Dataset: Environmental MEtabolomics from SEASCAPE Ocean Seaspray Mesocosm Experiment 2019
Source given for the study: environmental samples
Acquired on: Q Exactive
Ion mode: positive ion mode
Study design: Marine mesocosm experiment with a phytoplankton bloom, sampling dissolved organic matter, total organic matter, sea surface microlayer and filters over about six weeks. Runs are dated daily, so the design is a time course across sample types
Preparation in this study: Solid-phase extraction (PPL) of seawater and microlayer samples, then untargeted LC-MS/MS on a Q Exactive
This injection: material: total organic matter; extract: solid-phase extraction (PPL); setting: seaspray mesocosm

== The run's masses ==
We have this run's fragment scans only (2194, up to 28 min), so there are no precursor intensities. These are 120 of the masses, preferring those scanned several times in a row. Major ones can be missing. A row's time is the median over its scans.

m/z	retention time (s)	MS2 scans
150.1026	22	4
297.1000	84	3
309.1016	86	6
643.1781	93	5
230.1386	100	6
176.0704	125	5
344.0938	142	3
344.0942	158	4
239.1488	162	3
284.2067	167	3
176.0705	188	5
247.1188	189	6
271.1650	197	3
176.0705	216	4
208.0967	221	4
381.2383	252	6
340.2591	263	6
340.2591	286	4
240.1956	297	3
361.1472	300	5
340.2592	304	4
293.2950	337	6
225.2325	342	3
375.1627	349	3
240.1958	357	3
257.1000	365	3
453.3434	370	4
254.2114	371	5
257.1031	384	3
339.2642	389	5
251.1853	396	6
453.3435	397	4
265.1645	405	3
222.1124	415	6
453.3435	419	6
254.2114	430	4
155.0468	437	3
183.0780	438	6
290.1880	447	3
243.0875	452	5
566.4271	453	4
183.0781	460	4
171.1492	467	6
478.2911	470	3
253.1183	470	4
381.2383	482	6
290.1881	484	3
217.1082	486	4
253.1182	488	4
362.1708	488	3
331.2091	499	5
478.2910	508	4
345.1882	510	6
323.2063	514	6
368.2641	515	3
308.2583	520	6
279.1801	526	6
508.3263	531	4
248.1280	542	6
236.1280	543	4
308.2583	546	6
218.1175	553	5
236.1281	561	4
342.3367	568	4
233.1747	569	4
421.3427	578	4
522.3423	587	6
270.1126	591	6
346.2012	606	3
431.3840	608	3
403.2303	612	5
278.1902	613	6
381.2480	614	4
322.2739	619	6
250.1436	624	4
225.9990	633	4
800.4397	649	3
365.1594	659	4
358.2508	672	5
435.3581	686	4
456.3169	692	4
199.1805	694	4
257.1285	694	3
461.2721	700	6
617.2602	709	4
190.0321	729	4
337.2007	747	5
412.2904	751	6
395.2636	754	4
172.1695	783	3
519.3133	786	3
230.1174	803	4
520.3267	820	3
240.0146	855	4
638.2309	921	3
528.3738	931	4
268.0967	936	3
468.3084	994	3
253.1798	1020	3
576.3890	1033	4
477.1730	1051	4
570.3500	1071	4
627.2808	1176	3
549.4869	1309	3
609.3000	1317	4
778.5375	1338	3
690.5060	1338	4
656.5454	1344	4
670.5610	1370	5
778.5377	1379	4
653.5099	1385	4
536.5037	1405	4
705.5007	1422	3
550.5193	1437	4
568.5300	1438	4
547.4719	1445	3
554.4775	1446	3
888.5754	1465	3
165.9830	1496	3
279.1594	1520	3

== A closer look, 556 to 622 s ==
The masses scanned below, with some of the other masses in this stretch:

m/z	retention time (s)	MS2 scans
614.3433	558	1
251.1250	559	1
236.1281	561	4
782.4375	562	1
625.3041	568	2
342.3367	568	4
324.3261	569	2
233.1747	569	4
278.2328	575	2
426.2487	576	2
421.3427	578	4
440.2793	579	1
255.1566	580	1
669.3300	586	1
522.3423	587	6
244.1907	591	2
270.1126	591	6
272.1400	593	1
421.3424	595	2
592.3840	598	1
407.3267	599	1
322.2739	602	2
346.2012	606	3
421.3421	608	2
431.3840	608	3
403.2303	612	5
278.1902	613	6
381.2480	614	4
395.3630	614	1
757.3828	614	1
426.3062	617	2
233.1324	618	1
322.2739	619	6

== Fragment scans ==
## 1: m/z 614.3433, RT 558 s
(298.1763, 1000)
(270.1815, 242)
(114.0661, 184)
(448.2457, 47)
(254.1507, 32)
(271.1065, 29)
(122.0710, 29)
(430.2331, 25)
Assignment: Tentative formulas, best first: C33H48N3O8+ 0.63. The first would be C33H47N3O8 as [M+H]+. Under C33H48N3O8+: peaks explained: 298.1763 C14H24N3O4+, 270.1815 C13H24N3O3+, 114.0661 C4H8N3O+.

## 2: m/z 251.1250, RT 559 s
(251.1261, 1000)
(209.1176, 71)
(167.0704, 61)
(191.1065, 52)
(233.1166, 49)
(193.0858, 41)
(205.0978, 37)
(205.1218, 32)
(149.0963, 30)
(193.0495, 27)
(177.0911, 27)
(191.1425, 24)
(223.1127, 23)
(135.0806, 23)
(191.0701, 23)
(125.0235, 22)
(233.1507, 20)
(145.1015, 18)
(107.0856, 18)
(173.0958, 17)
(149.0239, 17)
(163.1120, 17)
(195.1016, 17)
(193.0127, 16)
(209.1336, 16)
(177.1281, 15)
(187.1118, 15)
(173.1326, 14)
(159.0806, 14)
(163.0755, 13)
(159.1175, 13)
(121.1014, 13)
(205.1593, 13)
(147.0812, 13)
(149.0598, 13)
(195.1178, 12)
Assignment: Best ion formula, uncertain: C12H20NaO4+. Another ion of the same compound would help confirm this. (p = 0.82).
Peak assignments: 107.0856 C8H11+ loss of C4H9NaO4 | 121.1014 C9H13+ loss of C3H7NaO4 | 125.0235 C6H5O3+ | 135.0806 C9H11O+ | 145.1015 C11H13+ | 147.0812 C10H11O+ | 149.0598 C9H9O2+ | 149.0963 C10H13O+ | 159.0806 C11H11O+ | 159.1175 C12H15+ | 163.0755 C10H11O2+ | 163.1120 C11H15O+ | 167.0704 C9H11O3+ | 173.0958 C12H13O+ | 177.0911 C11H13O2+ | 177.1281 C12H17O+ | 191.1065 C12H15O2+ | 195.1016 C11H15O3+ | 209.1176 C12H17O3+ | 251.1261 C12H20NaO4+ precursor

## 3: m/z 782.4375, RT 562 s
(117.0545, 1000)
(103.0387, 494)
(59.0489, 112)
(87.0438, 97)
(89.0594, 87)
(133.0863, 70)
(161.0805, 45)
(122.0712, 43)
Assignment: [M+NH4]+ of C33H64O19; best candidate, uncertain: COC(=O)COCCOCCOCCOCCOCCOCCOCCOCCOCCOCCOCCOCCOCCOCCOCC(=O)O. (p = 0.66). Class: Carboxylic acids and derivatives.
Peak assignments: 59.0489 C3H7O+ | 87.0438 C4H7O2+ | 89.0594 C4H9O2+ | 103.0387 C4H7O3+ | 117.0545 C5H9O3+ | 133.0863 C6H13O3+ | 161.0805 C7H13O4+
Possible structures for C33H64O19 [M+NH4]+ (probability): COC(=O)COCCOCCOCCOCCOCCOCCOCCOCCOCCOCCOCCOCCOCCOCCOCC(=O)O, p=66% | something else, p=34%

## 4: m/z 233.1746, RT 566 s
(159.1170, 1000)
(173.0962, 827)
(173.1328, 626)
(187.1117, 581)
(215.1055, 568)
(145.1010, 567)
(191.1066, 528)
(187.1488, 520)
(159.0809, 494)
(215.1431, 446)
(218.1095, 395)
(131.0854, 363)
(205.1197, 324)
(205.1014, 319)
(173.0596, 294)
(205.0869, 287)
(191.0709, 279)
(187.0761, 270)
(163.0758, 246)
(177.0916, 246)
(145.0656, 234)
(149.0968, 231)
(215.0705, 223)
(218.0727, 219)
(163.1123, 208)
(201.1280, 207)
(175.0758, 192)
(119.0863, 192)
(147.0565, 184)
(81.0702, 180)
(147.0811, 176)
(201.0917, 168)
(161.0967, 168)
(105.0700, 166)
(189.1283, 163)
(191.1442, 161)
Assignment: Unknown.

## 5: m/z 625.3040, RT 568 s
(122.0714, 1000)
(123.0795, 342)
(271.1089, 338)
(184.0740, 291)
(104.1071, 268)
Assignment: Composition C26H50NaO15+; not identified further. Another ion of the same compound would help confirm this.

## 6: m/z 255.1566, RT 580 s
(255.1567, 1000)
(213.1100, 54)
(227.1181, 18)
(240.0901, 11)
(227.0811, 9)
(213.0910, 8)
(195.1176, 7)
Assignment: Best ion formula, uncertain: C12H24NaO4+. (p = 0.53).
Peak assignments: 213.1100 C9H18NaO4+ loss of C3H6 | 255.1567 C12H24NaO4+ precursor

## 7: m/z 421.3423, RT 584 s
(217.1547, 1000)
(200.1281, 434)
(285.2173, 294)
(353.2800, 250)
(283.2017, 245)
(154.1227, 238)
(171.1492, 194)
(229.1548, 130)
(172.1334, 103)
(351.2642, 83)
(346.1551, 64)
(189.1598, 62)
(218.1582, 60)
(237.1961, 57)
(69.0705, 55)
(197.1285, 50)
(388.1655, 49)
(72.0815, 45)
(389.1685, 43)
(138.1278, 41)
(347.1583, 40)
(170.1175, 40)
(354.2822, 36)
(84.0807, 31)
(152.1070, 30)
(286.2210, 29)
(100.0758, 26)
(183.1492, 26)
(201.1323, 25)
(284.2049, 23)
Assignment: Best ion formula, uncertain: C25H45N2O3+. (p = 0.81).
Peak assignments: 69.0705 C5H9+ | 72.0815 C4H10N+ | 138.1278 C9H16N+ | 154.1227 C9H16NO+ | 170.1175 C9H16NO2+ | 171.1492 C9H19N2O+ | 172.1334 C9H18NO2+ | 189.1598 C9H21N2O2+ | 197.1285 C10H17N2O2+ | 200.1281 C10H18NO3+ | 217.1547 C10H21N2O3+ | 229.1548 C11H21N2O3+ loss of C14H24 | 237.1961 C14H25N2O+ loss of C11H20O2 | 283.2017 C15H27N2O3+ loss of C10H18 | 285.2173 C15H29N2O3+ loss of C10H16 | 351.2642 C20H35N2O3+ loss of C5H10 | 353.2800 C20H37N2O3+ loss of C5H8

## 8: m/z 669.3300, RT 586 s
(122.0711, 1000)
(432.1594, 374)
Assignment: Ion C28H54NaO16+, likely [M+Na]+ of C28H54O16; structure open. Another ion of the same compound would help confirm this. (p = 0.91)

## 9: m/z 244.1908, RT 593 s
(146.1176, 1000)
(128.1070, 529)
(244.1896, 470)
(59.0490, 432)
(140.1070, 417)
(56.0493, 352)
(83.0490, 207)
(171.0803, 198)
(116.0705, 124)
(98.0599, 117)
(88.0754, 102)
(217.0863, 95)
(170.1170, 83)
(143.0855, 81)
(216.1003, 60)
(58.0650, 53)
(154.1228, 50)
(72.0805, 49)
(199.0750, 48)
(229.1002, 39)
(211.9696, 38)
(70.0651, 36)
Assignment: [M+H]+ of C13H25NO3; best candidate, uncertain: CC(C)(O)CON1C(C)(C)CC(=O)CC1(C)C. (p = 0.63).
Peak assignments: 56.0493 C3H6N+ loss of C10H20O3 | 58.0650 C3H8N+ loss of C10H18O3 | 59.0490 C3H7O+ loss of C10H19NO2 | 72.0805 C4H10N+ loss of C9H16O3 | 83.0490 C5H7O+ loss of C8H19NO2 | 88.0754 C4H10NO+ loss of C9H16O2 | 98.0599 C5H8NO+ loss of C8H18O2 | 116.0705 C5H10NO2+ loss of C8H16O | 128.1070 C7H14NO+ loss of C6H12O2 | 140.1070 C8H14NO+ loss of C5H12O2 | 146.1176 C7H16NO2+ loss of C6H10O | 154.1228 C9H16NO+ loss of C4H10O2 | 170.1170 C9H16NO2+ loss of C4H10O | 244.1896 C13H26NO3+ precursor
Possible structures for C13H25NO3 [M+H]+ (probability): CC(C)(O)CON1C(C)(C)CC(=O)CC1(C)C, p=63% | CC(C)(O)CON1CCC(=O)C(C)(C)C1(C)C, p=7% | something else, p=30%

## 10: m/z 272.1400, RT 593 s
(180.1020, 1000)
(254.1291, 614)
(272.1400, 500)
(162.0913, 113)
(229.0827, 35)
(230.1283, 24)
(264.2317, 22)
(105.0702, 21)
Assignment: Neutral losses: H2O to 254.1291. Tentative formulas, best first: C15H18N3O2+ 0.66. The first would be C15H17N3O2 as [M+H]+. Under C15H18N3O2+: fragments: 254.1291 C15H16N3O+, 180.1020 C10H14NO2+, 162.0913 C10H12NO+.

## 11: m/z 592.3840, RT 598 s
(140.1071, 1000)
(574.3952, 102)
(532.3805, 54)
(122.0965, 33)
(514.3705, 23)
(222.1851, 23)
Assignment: Best ion formula, uncertain: C33H54NO8+. This scan alone may not settle the call. (p = 0.89).
Peak assignments: 140.1071 C8H14NO+

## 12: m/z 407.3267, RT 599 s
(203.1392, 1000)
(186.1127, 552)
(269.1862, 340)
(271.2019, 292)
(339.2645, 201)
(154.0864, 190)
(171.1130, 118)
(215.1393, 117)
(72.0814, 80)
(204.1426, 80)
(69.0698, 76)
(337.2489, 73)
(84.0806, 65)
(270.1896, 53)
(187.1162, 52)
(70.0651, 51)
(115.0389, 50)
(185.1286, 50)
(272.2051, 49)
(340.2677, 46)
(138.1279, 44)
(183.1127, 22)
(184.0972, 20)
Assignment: Best ion formula, uncertain: C24H43N2O3+. (p = 0.59).
Peak assignments: 69.0698 C5H9+ | 70.0651 C4H8N+ | 72.0814 C4H10N+ | 84.0806 C5H10N+ | 115.0389 C5H7O3+ | 138.1279 C9H16N+ | 154.0864 C8H12NO2+ | 171.1130 C8H15N2O2+ | 185.1286 C9H17N2O2+ | 186.1127 C9H16NO3+ | 203.1392 C9H19N2O3+ | 215.1393 C10H19N2O3+ loss of C14H24 | 269.1862 C14H25N2O3+ loss of C10H18 | 271.2019 C14H27N2O3+ loss of C10H16 | 337.2489 C19H33N2O3+ loss of C5H10 | 339.2645 C19H35N2O3+ loss of C5H8

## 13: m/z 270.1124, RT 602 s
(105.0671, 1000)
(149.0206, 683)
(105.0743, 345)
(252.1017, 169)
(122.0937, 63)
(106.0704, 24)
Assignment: Best ion formula, uncertain: C16H16NO3+. Another ion of the same compound would help confirm this. Much of the strong signal is not assigned to this ion.

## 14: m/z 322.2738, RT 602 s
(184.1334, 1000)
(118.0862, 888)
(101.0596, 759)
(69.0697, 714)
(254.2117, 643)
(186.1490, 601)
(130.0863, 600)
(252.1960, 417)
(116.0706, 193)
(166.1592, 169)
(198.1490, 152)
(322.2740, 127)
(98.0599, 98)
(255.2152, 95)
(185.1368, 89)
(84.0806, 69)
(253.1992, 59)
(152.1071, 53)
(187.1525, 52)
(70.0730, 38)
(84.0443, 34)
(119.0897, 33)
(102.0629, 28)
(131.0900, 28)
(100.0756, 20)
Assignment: Ion C20H36NO2+, likely [M+H]+ of C20H35NO2; structure open. (p = 0.87).
Peak assignments: 69.0697 C5H9+ | 84.0806 C5H10N+ | 98.0599 C5H8NO+ | 101.0596 C5H9O2+ | 116.0706 C5H10NO2+ | 118.0862 C5H12NO2+ | 130.0863 C6H12NO2+ loss of C14H24 | 152.1071 C9H14NO+ loss of C11H22O | 166.1592 C11H20N+ loss of C9H16O2 | 184.1334 C10H18NO2+ loss of C10H18 | 186.1490 C10H20NO2+ loss of C10H16 | 198.1490 C11H20NO2+ loss of C9H16 | 252.1960 C15H26NO2+ loss of C5H10 | 254.2117 C15H28NO2+ loss of C5H8 | 322.2740 C20H36NO2+ precursor

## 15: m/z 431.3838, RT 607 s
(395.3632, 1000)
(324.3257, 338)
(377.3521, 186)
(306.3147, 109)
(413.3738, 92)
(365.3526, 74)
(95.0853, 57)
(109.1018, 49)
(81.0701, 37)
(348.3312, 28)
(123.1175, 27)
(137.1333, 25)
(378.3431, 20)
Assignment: Ion C24H51N2O4+, likely [M+H]+ of C24H50N2O4; structure open. (p = 0.88).
Peak assignments: 95.0853 C7H11+ | 109.1018 C8H13+ | 306.3147 C21H40N+ | 324.3257 C21H42NO+ loss of C3H9NO3 | 365.3526 C23H45N2O+ | 377.3521 C24H45N2O+ loss of 3 H2O | 395.3632 C24H47N2O2+ loss of 2 H2O | 413.3738 C24H49N2O3+ loss of H2O

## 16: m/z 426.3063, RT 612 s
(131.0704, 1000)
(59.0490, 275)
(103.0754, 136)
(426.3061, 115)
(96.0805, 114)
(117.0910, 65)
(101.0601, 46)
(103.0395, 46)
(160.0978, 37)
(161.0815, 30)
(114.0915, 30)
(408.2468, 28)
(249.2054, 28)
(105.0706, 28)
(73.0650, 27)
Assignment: Best ion formula, uncertain: C20H44NO8+. (p = 0.67).
Peak assignments: 59.0490 C3H7O+ | 101.0601 C5H9O2+ | 103.0395 C4H7O3+ | 103.0754 C5H11O2+ | 117.0910 C6H13O2+ | 131.0704 C6H11O3+ | 426.3061 C20H44NO8+ precursor

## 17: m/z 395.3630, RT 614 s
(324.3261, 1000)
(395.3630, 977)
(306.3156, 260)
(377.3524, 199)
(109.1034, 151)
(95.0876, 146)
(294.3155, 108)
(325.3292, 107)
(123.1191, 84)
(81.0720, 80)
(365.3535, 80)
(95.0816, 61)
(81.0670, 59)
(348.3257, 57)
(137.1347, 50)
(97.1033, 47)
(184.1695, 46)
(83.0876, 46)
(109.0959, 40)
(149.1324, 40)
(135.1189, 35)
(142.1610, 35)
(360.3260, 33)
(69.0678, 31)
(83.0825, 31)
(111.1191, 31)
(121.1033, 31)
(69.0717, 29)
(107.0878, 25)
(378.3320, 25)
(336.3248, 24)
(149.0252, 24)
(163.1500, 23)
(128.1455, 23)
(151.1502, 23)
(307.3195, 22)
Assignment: Best ion formula, uncertain: C24H47N2O2+. (p = 0.81).
Peak assignments: 149.1324 C11H17+ | 184.1695 C11H22NO+ | 294.3155 C20H40N+ loss of C4H7NO2 | 306.3156 C21H40N+ loss of C3H7NO2 | 324.3261 C21H42NO+ loss of C3H5NO | 348.3257 C23H42NO+ loss of CH5NO | 365.3535 C23H45N2O+ loss of CH2O | 377.3524 C24H45N2O+ loss of H2O | 395.3630 C24H47N2O2+ precursor

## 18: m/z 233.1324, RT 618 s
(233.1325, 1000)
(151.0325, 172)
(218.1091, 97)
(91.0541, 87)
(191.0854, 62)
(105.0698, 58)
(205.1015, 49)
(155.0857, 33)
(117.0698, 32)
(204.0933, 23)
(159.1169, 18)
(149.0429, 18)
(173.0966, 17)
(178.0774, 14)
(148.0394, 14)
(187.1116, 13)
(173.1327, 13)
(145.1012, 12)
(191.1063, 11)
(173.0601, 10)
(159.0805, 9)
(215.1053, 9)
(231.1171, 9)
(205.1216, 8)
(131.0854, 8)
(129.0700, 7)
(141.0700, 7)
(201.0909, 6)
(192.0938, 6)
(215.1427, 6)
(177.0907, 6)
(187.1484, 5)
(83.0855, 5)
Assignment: Best ion formula, uncertain: C18H17+. (p = 0.81).
Peak assignments: 91.0541 C7H7+ loss of C11H10 | 105.0698 C8H9+ loss of C10H8 | 117.0698 C9H9+ loss of C9H8 | 129.0700 C10H9+ loss of C8H8 | 131.0854 C10H11+ loss of C8H6 | 141.0700 C11H9+ loss of C7H8 | 145.1012 C11H13+ loss of C7H4 | 155.0857 C12H11+ loss of C6H6 | 191.0854 C15H11+ loss of C3H6 | 204.0933 C16H12+• | 205.1015 C16H13+ loss of C2H4 | 218.1091 C17H14+• | 233.1325 C18H17+ precursor

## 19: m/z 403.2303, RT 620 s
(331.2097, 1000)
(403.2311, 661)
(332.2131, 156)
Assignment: Ion C18H36NaO8+, likely [M+Na]+ of C18H36O8; structure open. (p = 0.85).
Peak assignments: 331.2097 C15H32NaO6+ loss of C3H4O2 | 403.2311 C18H36NaO8+ precursor

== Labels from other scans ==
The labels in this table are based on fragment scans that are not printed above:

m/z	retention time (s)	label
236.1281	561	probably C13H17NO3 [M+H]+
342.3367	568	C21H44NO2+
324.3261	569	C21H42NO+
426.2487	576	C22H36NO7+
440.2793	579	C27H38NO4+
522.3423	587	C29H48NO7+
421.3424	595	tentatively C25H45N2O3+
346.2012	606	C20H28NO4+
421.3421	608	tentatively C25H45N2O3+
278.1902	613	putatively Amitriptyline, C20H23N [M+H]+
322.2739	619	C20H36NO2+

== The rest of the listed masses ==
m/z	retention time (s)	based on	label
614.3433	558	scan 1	unknown
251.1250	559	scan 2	tentatively C12H20NaO4+
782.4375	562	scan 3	tentatively COC(=O)COCCOCCOCCOCCOCCOCCOCCOCCOCCOCCOCCOCCOCCOCCOCC(=O)O, C33H64O19 [M+NH4]+, usually a lab contaminant
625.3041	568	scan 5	probably C26H50NaO15+
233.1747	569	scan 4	unknown
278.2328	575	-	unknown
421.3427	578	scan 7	tentatively C25H45N2O3+
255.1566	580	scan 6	tentatively C12H24NaO4+
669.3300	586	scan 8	probably C28H54O16 [M+Na]+
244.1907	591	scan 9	tentatively CC(C)(O)CON1C(C)(C)CC(=O)CC1(C)C, C13H25NO3 [M+H]+, usually a lab contaminant
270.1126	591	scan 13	tentatively C16H16NO3+ (the spectrum may be mixed)
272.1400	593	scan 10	unknown
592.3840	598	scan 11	tentatively C33H54NO8+
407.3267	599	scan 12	tentatively C24H43N2O3+
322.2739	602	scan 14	probably C20H35NO2 [M+H]+
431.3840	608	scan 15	probably C24H50N2O4 [M+H]+
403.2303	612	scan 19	probably C18H36O8 [M+Na]+
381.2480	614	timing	probably [M+H]+ of the molecule that gives 403.2303 (C18H36O8)
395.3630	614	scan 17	tentatively C24H47N2O2+
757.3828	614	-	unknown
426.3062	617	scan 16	tentatively C20H44NO8+
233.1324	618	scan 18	tentatively C18H17+

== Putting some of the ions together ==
- At 612 s, 2 masses probably come from one molecule, C18H36O8: 403.2303 [M+Na]+ and 381.2480 [M+H]+.